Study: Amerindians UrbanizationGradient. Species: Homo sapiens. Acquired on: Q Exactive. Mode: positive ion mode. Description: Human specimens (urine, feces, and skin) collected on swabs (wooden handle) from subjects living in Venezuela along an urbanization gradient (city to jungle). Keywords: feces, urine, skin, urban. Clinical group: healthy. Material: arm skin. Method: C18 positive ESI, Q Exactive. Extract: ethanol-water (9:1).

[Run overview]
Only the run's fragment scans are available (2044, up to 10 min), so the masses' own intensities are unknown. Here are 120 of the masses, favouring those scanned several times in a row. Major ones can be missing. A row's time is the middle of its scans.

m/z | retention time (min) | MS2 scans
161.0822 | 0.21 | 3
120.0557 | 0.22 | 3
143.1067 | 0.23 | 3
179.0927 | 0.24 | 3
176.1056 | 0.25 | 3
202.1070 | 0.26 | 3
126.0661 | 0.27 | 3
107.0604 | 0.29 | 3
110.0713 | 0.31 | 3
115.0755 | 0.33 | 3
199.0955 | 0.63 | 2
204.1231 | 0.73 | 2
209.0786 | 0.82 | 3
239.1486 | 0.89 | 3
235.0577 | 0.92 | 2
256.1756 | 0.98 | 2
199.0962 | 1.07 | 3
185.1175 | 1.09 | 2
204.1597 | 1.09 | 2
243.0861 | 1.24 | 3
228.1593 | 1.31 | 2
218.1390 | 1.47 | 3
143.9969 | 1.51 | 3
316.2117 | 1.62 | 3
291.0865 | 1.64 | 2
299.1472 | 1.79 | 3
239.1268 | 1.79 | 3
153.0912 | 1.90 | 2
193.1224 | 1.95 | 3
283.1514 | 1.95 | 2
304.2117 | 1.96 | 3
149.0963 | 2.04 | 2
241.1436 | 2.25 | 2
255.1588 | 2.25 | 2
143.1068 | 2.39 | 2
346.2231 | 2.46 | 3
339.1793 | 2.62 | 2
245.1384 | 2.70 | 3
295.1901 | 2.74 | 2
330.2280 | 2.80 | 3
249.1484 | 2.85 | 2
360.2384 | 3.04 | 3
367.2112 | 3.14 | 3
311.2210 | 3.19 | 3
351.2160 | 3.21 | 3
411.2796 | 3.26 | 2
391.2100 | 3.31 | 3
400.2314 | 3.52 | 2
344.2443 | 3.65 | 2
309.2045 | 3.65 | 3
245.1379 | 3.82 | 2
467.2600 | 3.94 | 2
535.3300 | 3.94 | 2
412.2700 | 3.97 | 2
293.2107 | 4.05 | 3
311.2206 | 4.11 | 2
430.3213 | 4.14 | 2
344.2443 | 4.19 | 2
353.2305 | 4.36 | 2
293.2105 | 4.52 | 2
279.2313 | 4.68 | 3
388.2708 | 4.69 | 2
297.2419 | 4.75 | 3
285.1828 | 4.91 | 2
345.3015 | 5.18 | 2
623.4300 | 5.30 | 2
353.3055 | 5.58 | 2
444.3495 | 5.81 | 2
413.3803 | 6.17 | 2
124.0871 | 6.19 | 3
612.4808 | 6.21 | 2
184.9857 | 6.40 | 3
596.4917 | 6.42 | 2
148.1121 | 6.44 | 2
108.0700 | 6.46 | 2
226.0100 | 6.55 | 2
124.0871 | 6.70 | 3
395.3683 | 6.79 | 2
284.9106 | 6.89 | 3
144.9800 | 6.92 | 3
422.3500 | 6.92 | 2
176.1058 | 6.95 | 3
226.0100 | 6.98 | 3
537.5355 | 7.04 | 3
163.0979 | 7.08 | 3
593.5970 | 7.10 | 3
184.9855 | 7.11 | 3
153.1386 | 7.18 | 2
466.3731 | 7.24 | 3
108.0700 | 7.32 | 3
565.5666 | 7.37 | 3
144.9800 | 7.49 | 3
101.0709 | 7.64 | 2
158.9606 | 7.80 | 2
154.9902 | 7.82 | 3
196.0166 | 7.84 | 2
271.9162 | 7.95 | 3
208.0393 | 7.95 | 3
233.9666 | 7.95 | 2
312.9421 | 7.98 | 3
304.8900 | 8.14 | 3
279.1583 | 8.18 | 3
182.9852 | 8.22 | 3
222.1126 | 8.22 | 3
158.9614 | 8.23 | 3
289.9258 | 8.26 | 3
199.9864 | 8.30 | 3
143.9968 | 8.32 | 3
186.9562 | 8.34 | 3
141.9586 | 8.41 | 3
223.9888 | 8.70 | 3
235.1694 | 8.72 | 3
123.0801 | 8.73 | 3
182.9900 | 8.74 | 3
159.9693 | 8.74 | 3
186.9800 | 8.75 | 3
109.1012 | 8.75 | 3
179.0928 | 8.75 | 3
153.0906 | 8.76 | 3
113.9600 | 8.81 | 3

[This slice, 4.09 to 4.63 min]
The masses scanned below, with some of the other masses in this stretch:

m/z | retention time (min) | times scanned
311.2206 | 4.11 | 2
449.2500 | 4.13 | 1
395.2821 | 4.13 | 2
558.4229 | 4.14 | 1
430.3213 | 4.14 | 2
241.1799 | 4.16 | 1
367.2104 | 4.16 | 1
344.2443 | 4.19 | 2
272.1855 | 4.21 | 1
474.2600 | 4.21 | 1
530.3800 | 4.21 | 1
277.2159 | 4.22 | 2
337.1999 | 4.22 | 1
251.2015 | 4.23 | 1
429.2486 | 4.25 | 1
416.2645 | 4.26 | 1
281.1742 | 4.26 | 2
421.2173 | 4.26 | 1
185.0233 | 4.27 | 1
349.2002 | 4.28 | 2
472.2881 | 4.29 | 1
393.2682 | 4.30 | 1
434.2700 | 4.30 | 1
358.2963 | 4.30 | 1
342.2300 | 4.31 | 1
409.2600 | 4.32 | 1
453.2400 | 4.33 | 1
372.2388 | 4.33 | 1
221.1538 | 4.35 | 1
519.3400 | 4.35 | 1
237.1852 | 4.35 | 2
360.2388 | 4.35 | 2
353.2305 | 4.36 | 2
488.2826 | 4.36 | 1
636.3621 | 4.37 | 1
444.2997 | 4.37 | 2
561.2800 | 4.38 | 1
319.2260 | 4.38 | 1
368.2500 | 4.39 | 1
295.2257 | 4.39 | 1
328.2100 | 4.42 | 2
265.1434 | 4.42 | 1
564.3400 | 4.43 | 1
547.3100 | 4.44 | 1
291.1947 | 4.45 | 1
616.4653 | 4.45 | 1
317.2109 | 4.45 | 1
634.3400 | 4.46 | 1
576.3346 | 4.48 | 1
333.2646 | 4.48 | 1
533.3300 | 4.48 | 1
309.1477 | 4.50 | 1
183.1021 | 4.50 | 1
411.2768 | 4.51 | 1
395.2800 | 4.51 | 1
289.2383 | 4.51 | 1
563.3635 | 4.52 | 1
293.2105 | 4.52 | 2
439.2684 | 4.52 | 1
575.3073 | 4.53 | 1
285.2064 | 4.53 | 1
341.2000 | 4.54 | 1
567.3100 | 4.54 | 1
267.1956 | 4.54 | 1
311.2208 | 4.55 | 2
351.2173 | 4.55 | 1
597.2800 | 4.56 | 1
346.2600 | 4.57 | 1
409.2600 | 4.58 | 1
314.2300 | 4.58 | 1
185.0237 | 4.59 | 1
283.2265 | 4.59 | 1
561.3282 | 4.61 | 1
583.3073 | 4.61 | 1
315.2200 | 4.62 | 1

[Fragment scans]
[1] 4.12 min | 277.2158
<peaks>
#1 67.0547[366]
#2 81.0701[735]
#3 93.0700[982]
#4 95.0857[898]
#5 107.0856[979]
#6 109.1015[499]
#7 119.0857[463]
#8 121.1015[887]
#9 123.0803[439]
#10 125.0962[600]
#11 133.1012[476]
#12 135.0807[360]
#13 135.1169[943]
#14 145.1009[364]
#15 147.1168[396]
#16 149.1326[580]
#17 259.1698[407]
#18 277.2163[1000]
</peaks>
The ion is C18H29O2+.
Assigned peaks:
m/z 67.0547 C5H7+
m/z 81.0701 C6H9+
m/z 93.0700 C7H9+
m/z 95.0857 C7H11+
m/z 107.0856 C8H11+
m/z 109.1015 C8H13+
m/z 119.0857 C9H11+
m/z 135.1169 C10H15+
m/z 145.1009 C11H13+
m/z 147.1168 C11H15+
m/z 149.1326 C11H17+
m/z 277.2163 C18H29O2+ (precursor)

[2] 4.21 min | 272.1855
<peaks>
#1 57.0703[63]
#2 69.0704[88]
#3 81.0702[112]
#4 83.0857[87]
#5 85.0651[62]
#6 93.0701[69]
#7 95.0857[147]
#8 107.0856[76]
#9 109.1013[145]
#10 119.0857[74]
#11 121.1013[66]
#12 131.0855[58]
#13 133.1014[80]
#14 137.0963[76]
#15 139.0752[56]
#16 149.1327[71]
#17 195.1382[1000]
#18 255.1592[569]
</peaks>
The ion is C14H26NO4+.
Assigned peaks:
m/z 57.0703 C4H9+
m/z 69.0704 C5H9+
m/z 81.0702 C6H9+
m/z 83.0857 C6H11+
m/z 85.0651 C5H9O+
m/z 93.0701 C7H9+
m/z 95.0857 C7H11+
m/z 107.0856 C8H11+
m/z 109.1013 C8H13+
m/z 119.0857 C9H11+
m/z 131.0855 C10H11+
m/z 137.0963 C9H13O+
m/z 139.0752 C8H11O2+
m/z 149.1327 C11H17+
m/z 195.1382 C12H19O2+
m/z 255.1592 C14H23O4+

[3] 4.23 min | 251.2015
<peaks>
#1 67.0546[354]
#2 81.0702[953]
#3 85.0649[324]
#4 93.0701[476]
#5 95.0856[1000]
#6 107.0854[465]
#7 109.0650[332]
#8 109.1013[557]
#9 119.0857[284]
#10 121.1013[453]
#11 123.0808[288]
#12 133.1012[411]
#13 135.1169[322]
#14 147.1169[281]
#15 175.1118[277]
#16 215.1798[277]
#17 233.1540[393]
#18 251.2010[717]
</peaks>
The ion is C16H27O2+. Likely class: Fatty Acyls.
Assigned peaks:
m/z 67.0546 C5H7+
m/z 81.0702 C6H9+
m/z 85.0649 C5H9O+
m/z 93.0701 C7H9+
m/z 95.0856 C7H11+
m/z 107.0854 C8H11+
m/z 109.0650 C7H9O+
m/z 109.1013 C8H13+
m/z 119.0857 C9H11+
m/z 135.1169 C10H15+
m/z 147.1169 C11H15+
m/z 215.1798 C16H23+
m/z 251.2010 C16H27O2+ (precursor)

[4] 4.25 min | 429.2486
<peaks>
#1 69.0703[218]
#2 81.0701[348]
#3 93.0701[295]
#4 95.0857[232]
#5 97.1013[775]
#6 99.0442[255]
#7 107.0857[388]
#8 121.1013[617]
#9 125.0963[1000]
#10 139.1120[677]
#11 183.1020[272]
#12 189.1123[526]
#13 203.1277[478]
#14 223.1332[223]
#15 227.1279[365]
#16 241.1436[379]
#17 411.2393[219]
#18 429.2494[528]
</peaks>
The ion is C22H37O8+.
Assigned peaks:
m/z 69.0703 C5H9+
m/z 81.0701 C6H9+
m/z 93.0701 C7H9+
m/z 95.0857 C7H11+
m/z 97.1013 C7H13+
m/z 99.0442 C5H7O2+
m/z 107.0857 C8H11+
m/z 139.1120 C9H15O+
m/z 183.1020 C10H15O3+
m/z 189.1123 C9H17O4+
m/z 203.1277 C10H19O4+
m/z 223.1332 C13H19O3+
m/z 227.1279 C12H19O4+
m/z 241.1436 C13H21O4+
m/z 411.2393 C22H35O7+
m/z 429.2494 C22H37O8+ (precursor)

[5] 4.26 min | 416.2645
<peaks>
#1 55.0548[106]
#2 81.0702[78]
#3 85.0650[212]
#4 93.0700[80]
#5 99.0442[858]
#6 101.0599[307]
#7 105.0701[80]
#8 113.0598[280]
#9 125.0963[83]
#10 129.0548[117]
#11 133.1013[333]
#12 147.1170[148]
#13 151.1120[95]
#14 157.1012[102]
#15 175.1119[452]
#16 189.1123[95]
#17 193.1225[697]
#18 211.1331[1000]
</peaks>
Ion C21H38NO7+, likely [M+NH4]+ of C21H34O7; structure open.
Assigned peaks:
m/z 55.0548 C4H7+
m/z 81.0702 C6H9+
m/z 85.0650 C5H9O+
m/z 93.0700 C7H9+
m/z 99.0442 C5H7O2+
m/z 101.0599 C5H9O2+
m/z 105.0701 C8H9+
m/z 113.0598 C6H9O2+
m/z 129.0548 C6H9O3+
m/z 147.1170 C11H15+
m/z 151.1120 C10H15O+
m/z 157.1012 C12H13+
m/z 175.1119 C12H15O+
m/z 189.1123 C9H17O4+
m/z 193.1225 C12H17O2+
m/z 211.1331 C12H19O3+

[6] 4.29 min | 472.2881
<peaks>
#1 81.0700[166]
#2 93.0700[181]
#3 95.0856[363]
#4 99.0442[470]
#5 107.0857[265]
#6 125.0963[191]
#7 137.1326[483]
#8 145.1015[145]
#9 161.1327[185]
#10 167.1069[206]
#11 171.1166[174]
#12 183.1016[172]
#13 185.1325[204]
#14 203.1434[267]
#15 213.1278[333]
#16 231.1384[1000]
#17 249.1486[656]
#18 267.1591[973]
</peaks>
Ion C24H42NO8+, likely [M+NH4]+ of C24H38O8; structure open.
Assigned peaks:
m/z 81.0700 C6H9+
m/z 93.0700 C7H9+
m/z 95.0856 C7H11+
m/z 99.0442 C5H7O2+
m/z 107.0857 C8H11+
m/z 137.1326 C10H17+
m/z 145.1015 C11H13+
m/z 161.1327 C12H17+
m/z 167.1069 C10H15O2+
m/z 171.1166 C13H15+
m/z 183.1016 C10H15O3+
m/z 185.1325 C14H17+
m/z 203.1434 C14H19O+
m/z 213.1278 C15H17O+
m/z 231.1384 C15H19O2+
m/z 249.1486 C15H21O3+
m/z 267.1591 C15H23O4+

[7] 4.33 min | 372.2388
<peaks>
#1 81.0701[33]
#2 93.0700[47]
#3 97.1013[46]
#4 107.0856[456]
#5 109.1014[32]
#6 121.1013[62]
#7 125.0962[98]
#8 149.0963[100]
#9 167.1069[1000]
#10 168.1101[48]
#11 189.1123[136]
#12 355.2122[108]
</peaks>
Ion C19H34NO6+, likely [M+NH4]+ of C19H30O6; structure open.
Assigned peaks:
m/z 93.0700 C7H9+
m/z 97.1013 C7H13+
m/z 107.0856 C8H11+
m/z 149.0963 C10H13O+
m/z 167.1069 C10H15O2+
m/z 189.1123 C9H17O4+
m/z 355.2122 C19H31O6+

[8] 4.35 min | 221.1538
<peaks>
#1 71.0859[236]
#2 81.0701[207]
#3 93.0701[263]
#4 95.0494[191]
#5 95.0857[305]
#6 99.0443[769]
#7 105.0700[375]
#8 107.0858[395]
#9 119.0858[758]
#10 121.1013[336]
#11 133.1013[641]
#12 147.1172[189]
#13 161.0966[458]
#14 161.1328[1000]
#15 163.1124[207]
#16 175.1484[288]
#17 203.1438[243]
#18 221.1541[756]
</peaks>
The ion is C14H21O2+.
Assigned peaks:
m/z 71.0859 C5H11+
m/z 81.0701 C6H9+
m/z 93.0701 C7H9+
m/z 95.0494 C6H7O+
m/z 95.0857 C7H11+
m/z 99.0443 C5H7O2+
m/z 105.0700 C8H9+
m/z 107.0858 C8H11+
m/z 119.0858 C9H11+
m/z 147.1172 C11H15+
m/z 161.0966 C11H13O+
m/z 161.1328 C12H17+
m/z 163.1124 C11H15O+
m/z 175.1484 C13H19+
m/z 203.1438 C14H19O+
m/z 221.1541 C14H21O2+ (precursor)

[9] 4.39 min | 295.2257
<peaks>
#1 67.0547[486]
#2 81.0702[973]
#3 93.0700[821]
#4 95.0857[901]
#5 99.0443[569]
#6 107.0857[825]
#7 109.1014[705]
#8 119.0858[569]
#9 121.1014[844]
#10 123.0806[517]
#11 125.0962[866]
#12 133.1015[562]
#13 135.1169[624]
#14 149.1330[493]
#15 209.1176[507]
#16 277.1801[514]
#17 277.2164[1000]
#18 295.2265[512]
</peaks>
The ion is C18H31O3+.
Assigned peaks:
m/z 67.0547 C5H7+
m/z 81.0702 C6H9+
m/z 93.0700 C7H9+
m/z 95.0857 C7H11+
m/z 99.0443 C5H7O2+
m/z 107.0857 C8H11+
m/z 109.1014 C8H13+
m/z 119.0858 C9H11+
m/z 135.1169 C10H15+
m/z 149.1330 C11H17+
m/z 209.1176 C12H17O3+
m/z 277.2164 C18H29O2+
m/z 295.2265 C18H31O3+ (precursor)

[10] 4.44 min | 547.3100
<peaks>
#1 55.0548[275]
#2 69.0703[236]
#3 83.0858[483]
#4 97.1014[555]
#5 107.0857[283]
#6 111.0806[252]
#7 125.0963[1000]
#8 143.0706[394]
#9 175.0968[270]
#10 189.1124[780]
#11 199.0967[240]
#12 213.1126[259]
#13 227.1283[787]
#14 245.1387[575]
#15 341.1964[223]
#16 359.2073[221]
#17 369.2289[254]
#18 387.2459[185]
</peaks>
Ion formula probably C27H47O11+.
Assigned peaks:
m/z 55.0548 C4H7+
m/z 69.0703 C5H9+
m/z 83.0858 C6H11+
m/z 97.1014 C7H13+
m/z 107.0857 C8H11+
m/z 111.0806 C7H11O+
m/z 143.0706 C7H11O3+
m/z 175.0968 C8H15O4+
m/z 189.1124 C9H17O4+
m/z 199.0967 C10H15O4+
m/z 213.1126 C11H17O4+
m/z 227.1283 C12H19O4+
m/z 245.1387 C12H21O5+
m/z 341.1964 C18H29O6+
m/z 359.2073 C18H31O7+
m/z 369.2289 C20H33O6+

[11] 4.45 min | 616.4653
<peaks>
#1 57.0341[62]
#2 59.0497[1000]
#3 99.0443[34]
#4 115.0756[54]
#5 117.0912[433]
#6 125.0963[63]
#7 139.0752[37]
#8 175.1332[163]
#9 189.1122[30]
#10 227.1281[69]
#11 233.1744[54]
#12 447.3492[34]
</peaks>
Likely PPG (10), CC(O)COC(C)COC(C)COC(C)COC(C)COC(C)COC(C)COC(C)COC(C)COC(C)CO (C30H62O11, [M+NH4]+). Likely class: Organooxygen compounds.
Assigned peaks:
m/z 57.0341 C3H5O+
m/z 59.0497 C3H7O+
m/z 115.0756 C6H11O2+
m/z 117.0912 C6H13O2+
m/z 175.1332 C9H19O3+
m/z 227.1281 C12H19O4+
m/z 233.1744 C12H25O4+
Ranked candidates for C30H62O11 [M+NH4]+:
PPG (10), CC(O)COC(C)COC(C)COC(C)COC(C)COC(C)COC(C)COC(C)COC(C)COC(C)CO, p=0.79
CC(O)COC(C)COC(C)COC(C)COC(C)COCC(C)OCC(C)OCC(C)OCC(C)OCC(C)O, p=0.06
something else, p=0.15

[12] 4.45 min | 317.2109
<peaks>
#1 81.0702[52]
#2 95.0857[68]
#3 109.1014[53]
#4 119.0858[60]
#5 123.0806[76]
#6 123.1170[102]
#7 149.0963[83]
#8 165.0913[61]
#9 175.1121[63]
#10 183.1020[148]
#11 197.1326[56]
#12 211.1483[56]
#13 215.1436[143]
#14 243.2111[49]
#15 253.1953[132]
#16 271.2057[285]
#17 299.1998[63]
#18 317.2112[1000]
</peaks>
The ion is C20H29O3+. Likely class: Prenol lipids.
Assigned peaks:
m/z 81.0702 C6H9+
m/z 95.0857 C7H11+
m/z 109.1014 C8H13+
m/z 119.0858 C9H11+
m/z 123.1170 C9H15+
m/z 149.0963 C10H13O+
m/z 165.0913 C10H13O2+
m/z 175.1121 C12H15O+
m/z 183.1020 C10H15O3+
m/z 197.1326 C15H17+
m/z 211.1483 C16H19+
m/z 215.1436 C15H19O+
m/z 243.2111 C18H27+
m/z 253.1953 C19H25+
m/z 271.2057 C19H27O+
m/z 299.1998 C20H27O2+
m/z 317.2112 C20H29O3+ (precursor)

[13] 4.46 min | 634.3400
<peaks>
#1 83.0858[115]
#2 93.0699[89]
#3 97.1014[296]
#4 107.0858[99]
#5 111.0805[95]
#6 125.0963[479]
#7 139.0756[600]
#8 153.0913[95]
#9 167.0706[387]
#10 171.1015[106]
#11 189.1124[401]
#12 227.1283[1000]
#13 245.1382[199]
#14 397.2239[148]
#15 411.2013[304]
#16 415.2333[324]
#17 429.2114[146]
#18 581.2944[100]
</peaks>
Ion formula probably C30H52NO13+.
Assigned peaks:
m/z 83.0858 C6H11+
m/z 93.0699 C7H9+
m/z 97.1014 C7H13+
m/z 107.0858 C8H11+
m/z 111.0805 C7H11O+
m/z 139.0756 C8H11O2+
m/z 153.0913 C9H13O2+
m/z 167.0706 C9H11O3+
m/z 171.1015 C9H15O3+
m/z 189.1124 C9H17O4+
m/z 227.1283 C12H19O4+
m/z 245.1382 C12H21O5+
m/z 397.2239 C21H33O7+
m/z 411.2013 C21H31O8+
m/z 415.2333 C21H35O8+
m/z 429.2114 C21H33O9+
m/z 581.2944 C30H45O11+

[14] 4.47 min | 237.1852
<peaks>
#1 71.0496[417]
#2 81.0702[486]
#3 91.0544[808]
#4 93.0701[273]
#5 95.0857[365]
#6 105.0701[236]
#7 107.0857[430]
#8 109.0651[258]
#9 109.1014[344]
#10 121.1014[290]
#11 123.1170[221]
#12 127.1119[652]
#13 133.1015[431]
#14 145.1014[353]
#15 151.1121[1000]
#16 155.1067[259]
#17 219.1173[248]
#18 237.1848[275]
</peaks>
The ion is C15H25O2+.
Assigned peaks:
m/z 71.0496 C4H7O+
m/z 81.0702 C6H9+
m/z 91.0544 C7H7+
m/z 93.0701 C7H9+
m/z 95.0857 C7H11+
m/z 105.0701 C8H9+
m/z 107.0857 C8H11+
m/z 109.0651 C7H9O+
m/z 109.1014 C8H13+
m/z 123.1170 C9H15+
m/z 127.1119 C8H15O+
m/z 151.1121 C10H15O+
m/z 155.1067 C9H15O2+
m/z 237.1848 C15H25O2+ (precursor)

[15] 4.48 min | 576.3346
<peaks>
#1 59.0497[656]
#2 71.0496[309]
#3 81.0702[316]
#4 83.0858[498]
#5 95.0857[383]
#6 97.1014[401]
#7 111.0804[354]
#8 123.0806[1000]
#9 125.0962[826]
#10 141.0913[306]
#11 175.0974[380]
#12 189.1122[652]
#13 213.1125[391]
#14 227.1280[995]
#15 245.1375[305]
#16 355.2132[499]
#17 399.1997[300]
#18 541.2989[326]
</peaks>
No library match. Tentative formulas, best first: C28H50NO11+ 0.13. Mass differences fit H2O + NH3 to 541.2989. By mass alone: 97.1014 C7H13+, 95.0857 C7H11+, 83.0858 C6H11+, 81.0702 C6H9+, 71.0496 C4H7O+, 59.0497 C3H7O+.

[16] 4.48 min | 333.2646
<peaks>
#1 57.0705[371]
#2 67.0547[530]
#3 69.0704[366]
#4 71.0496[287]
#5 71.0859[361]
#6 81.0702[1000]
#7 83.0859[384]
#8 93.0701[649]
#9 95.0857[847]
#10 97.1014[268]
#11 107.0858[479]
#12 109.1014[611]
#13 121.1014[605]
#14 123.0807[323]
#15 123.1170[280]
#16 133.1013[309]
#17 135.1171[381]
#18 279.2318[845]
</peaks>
Level 3: related to FA 18:1;O2, with +H2O (+18.0106 Da). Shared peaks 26, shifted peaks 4. Ion formula C18H37O5+. Treat the relationship as a lead only.
Assigned peaks:
m/z 57.0705 C4H9+
m/z 67.0547 C5H7+
m/z 69.0704 C5H9+
m/z 71.0496 C4H7O+
m/z 71.0859 C5H11+
m/z 81.0702 C6H9+
m/z 83.0859 C6H11+
m/z 93.0701 C7H9+
m/z 95.0857 C7H11+
m/z 97.1014 C7H13+
m/z 107.0858 C8H11+
m/z 109.1014 C8H13+
m/z 123.1170 C9H15+
m/z 135.1171 C10H15+
m/z 279.2318 C18H31O2+

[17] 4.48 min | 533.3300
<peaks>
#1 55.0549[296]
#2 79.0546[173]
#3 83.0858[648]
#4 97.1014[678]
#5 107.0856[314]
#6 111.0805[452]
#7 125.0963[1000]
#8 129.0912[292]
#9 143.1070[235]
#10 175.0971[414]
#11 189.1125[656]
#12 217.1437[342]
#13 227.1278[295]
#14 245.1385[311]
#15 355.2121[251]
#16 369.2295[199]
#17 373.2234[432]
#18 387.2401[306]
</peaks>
Ion formula probably C27H49O10+.
Assigned peaks:
m/z 55.0549 C4H7+
m/z 79.0546 C6H7+
m/z 83.0858 C6H11+
m/z 97.1014 C7H13+
m/z 107.0856 C8H11+
m/z 111.0805 C7H11O+
m/z 129.0912 C7H13O2+
m/z 143.1070 C8H15O2+
m/z 175.0971 C8H15O4+
m/z 189.1125 C9H17O4+
m/z 217.1437 C11H21O4+
m/z 227.1278 C12H19O4+
m/z 245.1385 C12H21O5+
m/z 355.2121 C19H31O6+
m/z 369.2295 C20H33O6+
m/z 373.2234 C19H33O7+
m/z 387.2401 C20H35O7+

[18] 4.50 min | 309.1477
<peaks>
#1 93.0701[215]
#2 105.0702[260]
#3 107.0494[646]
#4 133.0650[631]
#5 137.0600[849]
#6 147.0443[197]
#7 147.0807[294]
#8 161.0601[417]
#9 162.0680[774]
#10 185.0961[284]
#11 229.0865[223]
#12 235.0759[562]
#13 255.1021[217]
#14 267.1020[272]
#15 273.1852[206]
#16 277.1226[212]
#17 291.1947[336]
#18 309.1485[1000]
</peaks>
Ion formula probably C20H21O3+.
Assigned peaks:
m/z 93.0701 C7H9+
m/z 105.0702 C8H9+
m/z 107.0494 C7H7O+
m/z 133.0650 C9H9O+
m/z 137.0600 C8H9O2+
m/z 147.0443 C9H7O2+
m/z 147.0807 C10H11O+
m/z 161.0601 C10H9O2+
m/z 162.0680 C10H10O2+•
m/z 185.0961 C13H13O+
m/z 229.0865 C14H13O3+
m/z 235.0759 C16H11O2+
m/z 255.1021 C16H15O3+
m/z 267.1020 C17H15O3+
m/z 277.1226 C19H17O2+
m/z 309.1485 C20H21O3+ (precursor)
Ranked candidates for C20H22O4 [M+H-H2O]+:
Galeon, COc1cc2ccc1Oc1cc(ccc1O)CCC(=O)CCCC2, p=0.10
something else, p=0.90

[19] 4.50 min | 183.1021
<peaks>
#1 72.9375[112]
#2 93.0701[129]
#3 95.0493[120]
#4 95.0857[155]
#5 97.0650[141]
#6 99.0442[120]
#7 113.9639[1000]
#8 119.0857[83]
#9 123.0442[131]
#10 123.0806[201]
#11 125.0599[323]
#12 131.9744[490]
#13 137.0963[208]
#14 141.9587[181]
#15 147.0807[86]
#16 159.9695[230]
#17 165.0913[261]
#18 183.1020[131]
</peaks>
Ion C10H15O3+, likely [M+H]+ of C10H14O3; structure open. Much of the strong signal is not assigned to this ion.

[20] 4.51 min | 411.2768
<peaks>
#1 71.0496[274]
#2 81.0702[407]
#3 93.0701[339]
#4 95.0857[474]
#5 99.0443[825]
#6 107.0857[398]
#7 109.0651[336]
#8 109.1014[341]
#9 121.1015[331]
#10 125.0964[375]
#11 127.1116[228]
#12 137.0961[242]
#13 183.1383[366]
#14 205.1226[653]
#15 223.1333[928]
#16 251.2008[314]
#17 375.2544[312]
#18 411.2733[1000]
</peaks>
Ion formula probably C23H39O6+. This ion alone may not settle the call.
Assigned peaks:
m/z 71.0496 C4H7O+
m/z 81.0702 C6H9+
m/z 93.0701 C7H9+
m/z 95.0857 C7H11+
m/z 99.0443 C5H7O2+
m/z 107.0857 C8H11+
m/z 109.0651 C7H9O+
m/z 109.1014 C8H13+
m/z 127.1116 C8H15O+
m/z 137.0961 C9H13O+
m/z 183.1383 C11H19O2+
m/z 205.1226 C13H17O2+
m/z 223.1333 C13H19O3+
m/z 251.2008 C16H27O2+
m/z 375.2544 C23H35O4+
m/z 411.2733 C23H39O6+ (precursor)

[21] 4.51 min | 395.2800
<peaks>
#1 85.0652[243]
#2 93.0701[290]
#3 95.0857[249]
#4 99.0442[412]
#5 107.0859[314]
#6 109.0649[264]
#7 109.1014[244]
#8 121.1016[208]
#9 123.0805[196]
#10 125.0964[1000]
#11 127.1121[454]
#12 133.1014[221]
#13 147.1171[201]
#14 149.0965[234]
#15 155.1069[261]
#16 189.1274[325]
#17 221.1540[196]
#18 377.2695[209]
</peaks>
The ion is C23H39O5+. This ion alone may not settle the call.
Assigned peaks:
m/z 85.0652 C5H9O+
m/z 93.0701 C7H9+
m/z 95.0857 C7H11+
m/z 99.0442 C5H7O2+
m/z 107.0859 C8H11+
m/z 109.0649 C7H9O+
m/z 109.1014 C8H13+
m/z 127.1121 C8H15O+
m/z 147.1171 C11H15+
m/z 149.0965 C10H13O+
m/z 155.1069 C9H15O2+
m/z 189.1274 C13H17O+
m/z 221.1540 C14H21O2+
m/z 377.2695 C23H37O4+

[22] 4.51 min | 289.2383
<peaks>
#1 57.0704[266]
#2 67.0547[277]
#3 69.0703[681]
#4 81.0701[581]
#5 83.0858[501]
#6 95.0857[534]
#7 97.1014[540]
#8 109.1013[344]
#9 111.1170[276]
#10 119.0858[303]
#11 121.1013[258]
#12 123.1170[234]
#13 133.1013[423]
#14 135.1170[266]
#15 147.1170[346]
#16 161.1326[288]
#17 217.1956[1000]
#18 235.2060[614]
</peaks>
Ion C16H33O4+, likely [M+H]+ of C16H32O4; structure open. Likely class: Fatty Acyls.
Assigned peaks:
m/z 57.0704 C4H9+
m/z 67.0547 C5H7+
m/z 69.0703 C5H9+
m/z 81.0701 C6H9+
m/z 83.0858 C6H11+
m/z 95.0857 C7H11+
m/z 97.1014 C7H13+
m/z 109.1013 C8H13+
m/z 111.1170 C8H15+
m/z 119.0858 C9H11+
m/z 123.1170 C9H15+
m/z 135.1170 C10H15+
m/z 147.1170 C11H15+
m/z 217.1956 C16H25+
m/z 235.2060 C16H27O+
Ranked candidates for C16H32O4 [M+H]+:
10,16-dihydroxyhexadecanoic acid, O=C(O)CCCCCCCCC(O)CCCCCCO, p=0.13
9,16-dihydroxy-palmitic acid, O=C(O)CCCCCCCC(O)CCCCCCCO, p=0.05
11,16-dihydroxyhexadecanoic acid, O=C(O)CCCCCCCCCC(O)CCCCCO, p=0.03
something else, p=0.79

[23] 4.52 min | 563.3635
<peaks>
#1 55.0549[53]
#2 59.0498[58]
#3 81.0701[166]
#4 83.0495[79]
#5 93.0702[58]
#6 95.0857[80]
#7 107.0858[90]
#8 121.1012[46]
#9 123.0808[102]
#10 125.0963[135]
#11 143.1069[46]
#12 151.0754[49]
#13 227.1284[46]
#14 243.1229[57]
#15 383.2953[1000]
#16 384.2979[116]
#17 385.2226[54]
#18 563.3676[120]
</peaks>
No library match. No formula scored well. By mass alone: 107.0858 C8H11+, 95.0857 C7H11+, 93.0702 C7H9+, 83.0495 C5H7O+, 81.0701 C6H9+, 59.0498 C3H7O+, 55.0549 C4H7+.

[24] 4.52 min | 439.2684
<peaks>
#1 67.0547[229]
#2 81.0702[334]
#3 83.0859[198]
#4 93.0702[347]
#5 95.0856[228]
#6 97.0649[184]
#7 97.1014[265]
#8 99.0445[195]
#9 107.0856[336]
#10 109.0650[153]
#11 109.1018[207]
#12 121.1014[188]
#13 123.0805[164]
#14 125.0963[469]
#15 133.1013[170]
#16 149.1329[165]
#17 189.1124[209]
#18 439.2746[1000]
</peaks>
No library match. Tentative formulas, best first: C24H39O7+ 0.52. Top candidate: [M+H]+ of C24H38O7. Under C24H39O7+: fragments: 189.1124 C9H17O4+, 149.1329 C11H17+, 109.1018 C8H13+, 109.0650 C7H9O+, 107.0856 C8H11+, 99.0445 C5H7O2+, 97.1014 C7H13+, 97.0649 C6H9O+, 95.0856 C7H11+, 93.0702 C7H9+, 83.0859 C6H11+, 81.0702 C6H9+, 67.0547 C5H7+.

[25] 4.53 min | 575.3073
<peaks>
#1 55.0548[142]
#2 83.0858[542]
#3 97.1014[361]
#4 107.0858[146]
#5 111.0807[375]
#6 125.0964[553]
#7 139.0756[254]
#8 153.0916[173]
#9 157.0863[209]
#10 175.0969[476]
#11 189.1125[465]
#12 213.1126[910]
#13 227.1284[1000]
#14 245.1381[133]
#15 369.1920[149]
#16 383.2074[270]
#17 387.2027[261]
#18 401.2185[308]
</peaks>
Ion formula probably C28H47O12+.
Assigned peaks:
m/z 55.0548 C4H7+
m/z 83.0858 C6H11+
m/z 97.1014 C7H13+
m/z 107.0858 C8H11+
m/z 111.0807 C7H11O+
m/z 139.0756 C8H11O2+
m/z 153.0916 C9H13O2+
m/z 157.0863 C8H13O3+
m/z 175.0969 C8H15O4+
m/z 189.1125 C9H17O4+
m/z 213.1126 C11H17O4+
m/z 227.1284 C12H19O4+
m/z 245.1381 C12H21O5+
m/z 369.1920 C19H29O7+
m/z 383.2074 C20H31O7+
m/z 387.2027 C19H31O8+
m/z 401.2185 C20H33O8+

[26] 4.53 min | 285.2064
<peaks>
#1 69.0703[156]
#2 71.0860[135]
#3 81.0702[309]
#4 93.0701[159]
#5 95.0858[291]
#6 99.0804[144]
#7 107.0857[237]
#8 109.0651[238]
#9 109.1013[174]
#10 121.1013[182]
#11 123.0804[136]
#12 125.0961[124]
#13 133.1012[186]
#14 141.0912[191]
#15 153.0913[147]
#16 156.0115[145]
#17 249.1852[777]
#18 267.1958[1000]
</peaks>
Ion C16H29O4+, likely [M+H]+ of C16H28O4; structure open.
Assigned peaks:
m/z 69.0703 C5H9+
m/z 71.0860 C5H11+
m/z 81.0702 C6H9+
m/z 93.0701 C7H9+
m/z 95.0858 C7H11+
m/z 99.0804 C6H11O+
m/z 107.0857 C8H11+
m/z 109.0651 C7H9O+
m/z 109.1013 C8H13+
m/z 141.0912 C8H13O2+
m/z 153.0913 C9H13O2+
m/z 249.1852 C16H25O2+
m/z 267.1958 C16H27O3+

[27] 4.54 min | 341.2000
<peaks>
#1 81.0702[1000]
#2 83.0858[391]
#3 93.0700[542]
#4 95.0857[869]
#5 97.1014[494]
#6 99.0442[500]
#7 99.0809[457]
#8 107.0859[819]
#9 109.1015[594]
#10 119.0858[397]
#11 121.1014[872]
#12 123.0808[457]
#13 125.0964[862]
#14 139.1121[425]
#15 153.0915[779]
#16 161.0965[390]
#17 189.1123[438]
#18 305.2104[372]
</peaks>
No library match. No formula scored well. By mass alone: 119.0858 C9H11+, 109.1015 C8H13+, 107.0859 C8H11+, 99.0809 C6H11O+, 97.1014 C7H13+, 95.0857 C7H11+, 93.0700 C7H9+, 83.0858 C6H11+, 81.0702 C6H9+.

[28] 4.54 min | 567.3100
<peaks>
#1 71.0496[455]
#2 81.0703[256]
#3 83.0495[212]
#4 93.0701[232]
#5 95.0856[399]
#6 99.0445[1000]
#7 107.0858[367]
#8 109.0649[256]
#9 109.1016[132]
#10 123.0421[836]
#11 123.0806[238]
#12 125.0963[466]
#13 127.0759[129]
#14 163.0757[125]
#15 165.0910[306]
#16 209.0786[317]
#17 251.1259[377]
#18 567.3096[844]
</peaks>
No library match. No formula scored well. By mass alone: 127.0759 C7H11O2+, 109.1016 C8H13+, 107.0858 C8H11+, 99.0445 C5H7O2+, 95.0856 C7H11+, 93.0701 C7H9+, 83.0495 C5H7O+, 81.0703 C6H9+, 71.0496 C4H7O+.

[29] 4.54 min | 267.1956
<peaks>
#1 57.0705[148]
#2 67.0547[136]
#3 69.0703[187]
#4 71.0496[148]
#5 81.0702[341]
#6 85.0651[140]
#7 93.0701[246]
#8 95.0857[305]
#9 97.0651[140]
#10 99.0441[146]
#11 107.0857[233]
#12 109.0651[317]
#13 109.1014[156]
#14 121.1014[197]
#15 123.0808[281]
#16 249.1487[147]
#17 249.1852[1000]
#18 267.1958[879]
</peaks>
Elutes with scan 26, and together they fit one molecule, C16H28O4, as [M+H]+ there and [M+H-H2O]+ here. The ion is then C16H27O3+.
Assigned peaks:
m/z 57.0705 C4H9+
m/z 67.0547 C5H7+
m/z 69.0703 C5H9+
m/z 71.0496 C4H7O+
m/z 81.0702 C6H9+
m/z 93.0701 C7H9+
m/z 95.0857 C7H11+
m/z 97.0651 C6H9O+
m/z 107.0857 C8H11+
m/z 109.0651 C7H9O+
m/z 109.1014 C8H13+
m/z 249.1852 C16H25O2+
m/z 267.1958 C16H27O3+ (precursor)

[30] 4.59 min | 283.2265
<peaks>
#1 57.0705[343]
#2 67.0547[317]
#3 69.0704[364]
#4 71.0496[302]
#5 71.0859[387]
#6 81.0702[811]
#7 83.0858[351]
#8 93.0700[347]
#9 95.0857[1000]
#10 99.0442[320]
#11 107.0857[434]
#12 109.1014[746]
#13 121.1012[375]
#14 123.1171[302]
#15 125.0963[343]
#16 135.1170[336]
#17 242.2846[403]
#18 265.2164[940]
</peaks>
The ion is C17H31O3+.
Assigned peaks:
m/z 57.0705 C4H9+
m/z 67.0547 C5H7+
m/z 69.0704 C5H9+
m/z 71.0496 C4H7O+
m/z 71.0859 C5H11+
m/z 81.0702 C6H9+
m/z 83.0858 C6H11+
m/z 93.0700 C7H9+
m/z 95.0857 C7H11+
m/z 99.0442 C5H7O2+
m/z 107.0857 C8H11+
m/z 109.1014 C8H13+
m/z 123.1171 C9H15+
m/z 135.1170 C10H15+
m/z 265.2164 C17H29O2+

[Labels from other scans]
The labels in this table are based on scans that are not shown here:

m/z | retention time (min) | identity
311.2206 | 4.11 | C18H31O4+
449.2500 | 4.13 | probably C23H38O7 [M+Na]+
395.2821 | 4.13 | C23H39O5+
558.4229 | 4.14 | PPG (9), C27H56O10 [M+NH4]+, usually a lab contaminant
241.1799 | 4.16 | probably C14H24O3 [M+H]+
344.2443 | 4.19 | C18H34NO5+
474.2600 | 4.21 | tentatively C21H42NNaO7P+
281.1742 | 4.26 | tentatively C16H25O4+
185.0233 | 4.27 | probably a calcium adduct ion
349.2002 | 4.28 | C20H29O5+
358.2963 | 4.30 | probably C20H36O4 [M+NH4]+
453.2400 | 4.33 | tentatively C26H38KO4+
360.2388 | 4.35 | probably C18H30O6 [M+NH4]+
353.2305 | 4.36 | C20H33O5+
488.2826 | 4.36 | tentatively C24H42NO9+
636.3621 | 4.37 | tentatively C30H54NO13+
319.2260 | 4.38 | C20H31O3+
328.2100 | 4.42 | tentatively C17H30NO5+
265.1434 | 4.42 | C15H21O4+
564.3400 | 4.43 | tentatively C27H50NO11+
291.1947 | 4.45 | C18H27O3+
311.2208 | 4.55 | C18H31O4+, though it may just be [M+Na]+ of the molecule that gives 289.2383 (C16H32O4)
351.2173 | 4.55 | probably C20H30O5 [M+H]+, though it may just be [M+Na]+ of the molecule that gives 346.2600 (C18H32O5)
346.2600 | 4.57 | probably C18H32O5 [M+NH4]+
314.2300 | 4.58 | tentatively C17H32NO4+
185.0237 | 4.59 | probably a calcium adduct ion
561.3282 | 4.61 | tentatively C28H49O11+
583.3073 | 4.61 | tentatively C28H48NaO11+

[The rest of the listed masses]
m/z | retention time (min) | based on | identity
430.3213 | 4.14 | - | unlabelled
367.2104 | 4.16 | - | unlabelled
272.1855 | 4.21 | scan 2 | C14H26NO4+
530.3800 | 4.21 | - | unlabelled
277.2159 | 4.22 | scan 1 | C18H29O2+
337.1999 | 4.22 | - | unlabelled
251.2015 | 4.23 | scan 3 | C16H27O2+
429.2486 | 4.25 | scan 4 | C22H37O8+
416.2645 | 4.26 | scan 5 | probably C21H34O7 [M+NH4]+
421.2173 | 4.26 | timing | probably [M+Na]+ of the molecule that gives 416.2645 (C21H34O7)
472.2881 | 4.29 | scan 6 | probably C24H38O8 [M+NH4]+
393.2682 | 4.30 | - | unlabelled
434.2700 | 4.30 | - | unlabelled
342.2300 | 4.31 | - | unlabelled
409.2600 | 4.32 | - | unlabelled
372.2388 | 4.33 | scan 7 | probably C19H30O6 [M+NH4]+
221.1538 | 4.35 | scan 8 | C14H21O2+
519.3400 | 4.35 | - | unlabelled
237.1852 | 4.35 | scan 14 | C15H25O2+
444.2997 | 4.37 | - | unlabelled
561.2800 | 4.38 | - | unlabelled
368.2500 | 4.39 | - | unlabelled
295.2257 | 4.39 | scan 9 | C18H31O3+
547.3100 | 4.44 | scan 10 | tentatively C27H47O11+
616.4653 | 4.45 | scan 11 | likely PPG (10), C30H62O11 [M+NH4]+, usually a lab contaminant
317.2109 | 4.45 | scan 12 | C20H29O3+
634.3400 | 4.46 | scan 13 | tentatively C30H52NO13+
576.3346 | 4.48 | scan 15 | unlabelled
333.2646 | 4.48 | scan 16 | C18H37O5+
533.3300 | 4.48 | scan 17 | tentatively C27H49O10+
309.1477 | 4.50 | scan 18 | tentatively C20H21O3+
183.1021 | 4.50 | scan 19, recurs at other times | probably C10H14O3 [M+H]+ (the spectrum may be mixed) (perhaps background, or a peak's tail)
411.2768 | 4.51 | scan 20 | tentatively C23H39O6+
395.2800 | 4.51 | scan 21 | probably C23H39O5+
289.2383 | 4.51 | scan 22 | probably C16H32O4 [M+H]+
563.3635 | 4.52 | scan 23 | unlabelled
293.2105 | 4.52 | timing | probably [M+H-2H2O]+ of the molecule that gives 346.2600 (C18H32O5)
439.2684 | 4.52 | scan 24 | unlabelled
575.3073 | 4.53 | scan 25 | tentatively C28H47O12+
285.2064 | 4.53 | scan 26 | probably C16H28O4 [M+H]+
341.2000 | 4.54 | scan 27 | unlabelled
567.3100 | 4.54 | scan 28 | unlabelled
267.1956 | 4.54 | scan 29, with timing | probably [M+H-H2O]+ of the molecule that gives 285.2064 (C16H28O4)
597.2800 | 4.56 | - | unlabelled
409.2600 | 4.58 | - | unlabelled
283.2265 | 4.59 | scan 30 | C17H31O3+
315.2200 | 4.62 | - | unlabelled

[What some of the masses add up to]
- At 4.26 min, 2 masses probably come from one molecule, C21H34O7: 416.2645 [M+NH4]+ and 421.2173 [M+Na]+.
- At 4.53 min, 2 masses probably come from one molecule, C16H28O4: 285.2064 [M+H]+ and 267.1956 [M+H-H2O]+.
- At 4.57 min, 2 masses probably come from one molecule, C18H32O5: 346.2600 [M+NH4]+ and 293.2105 [M+H-2H2O]+.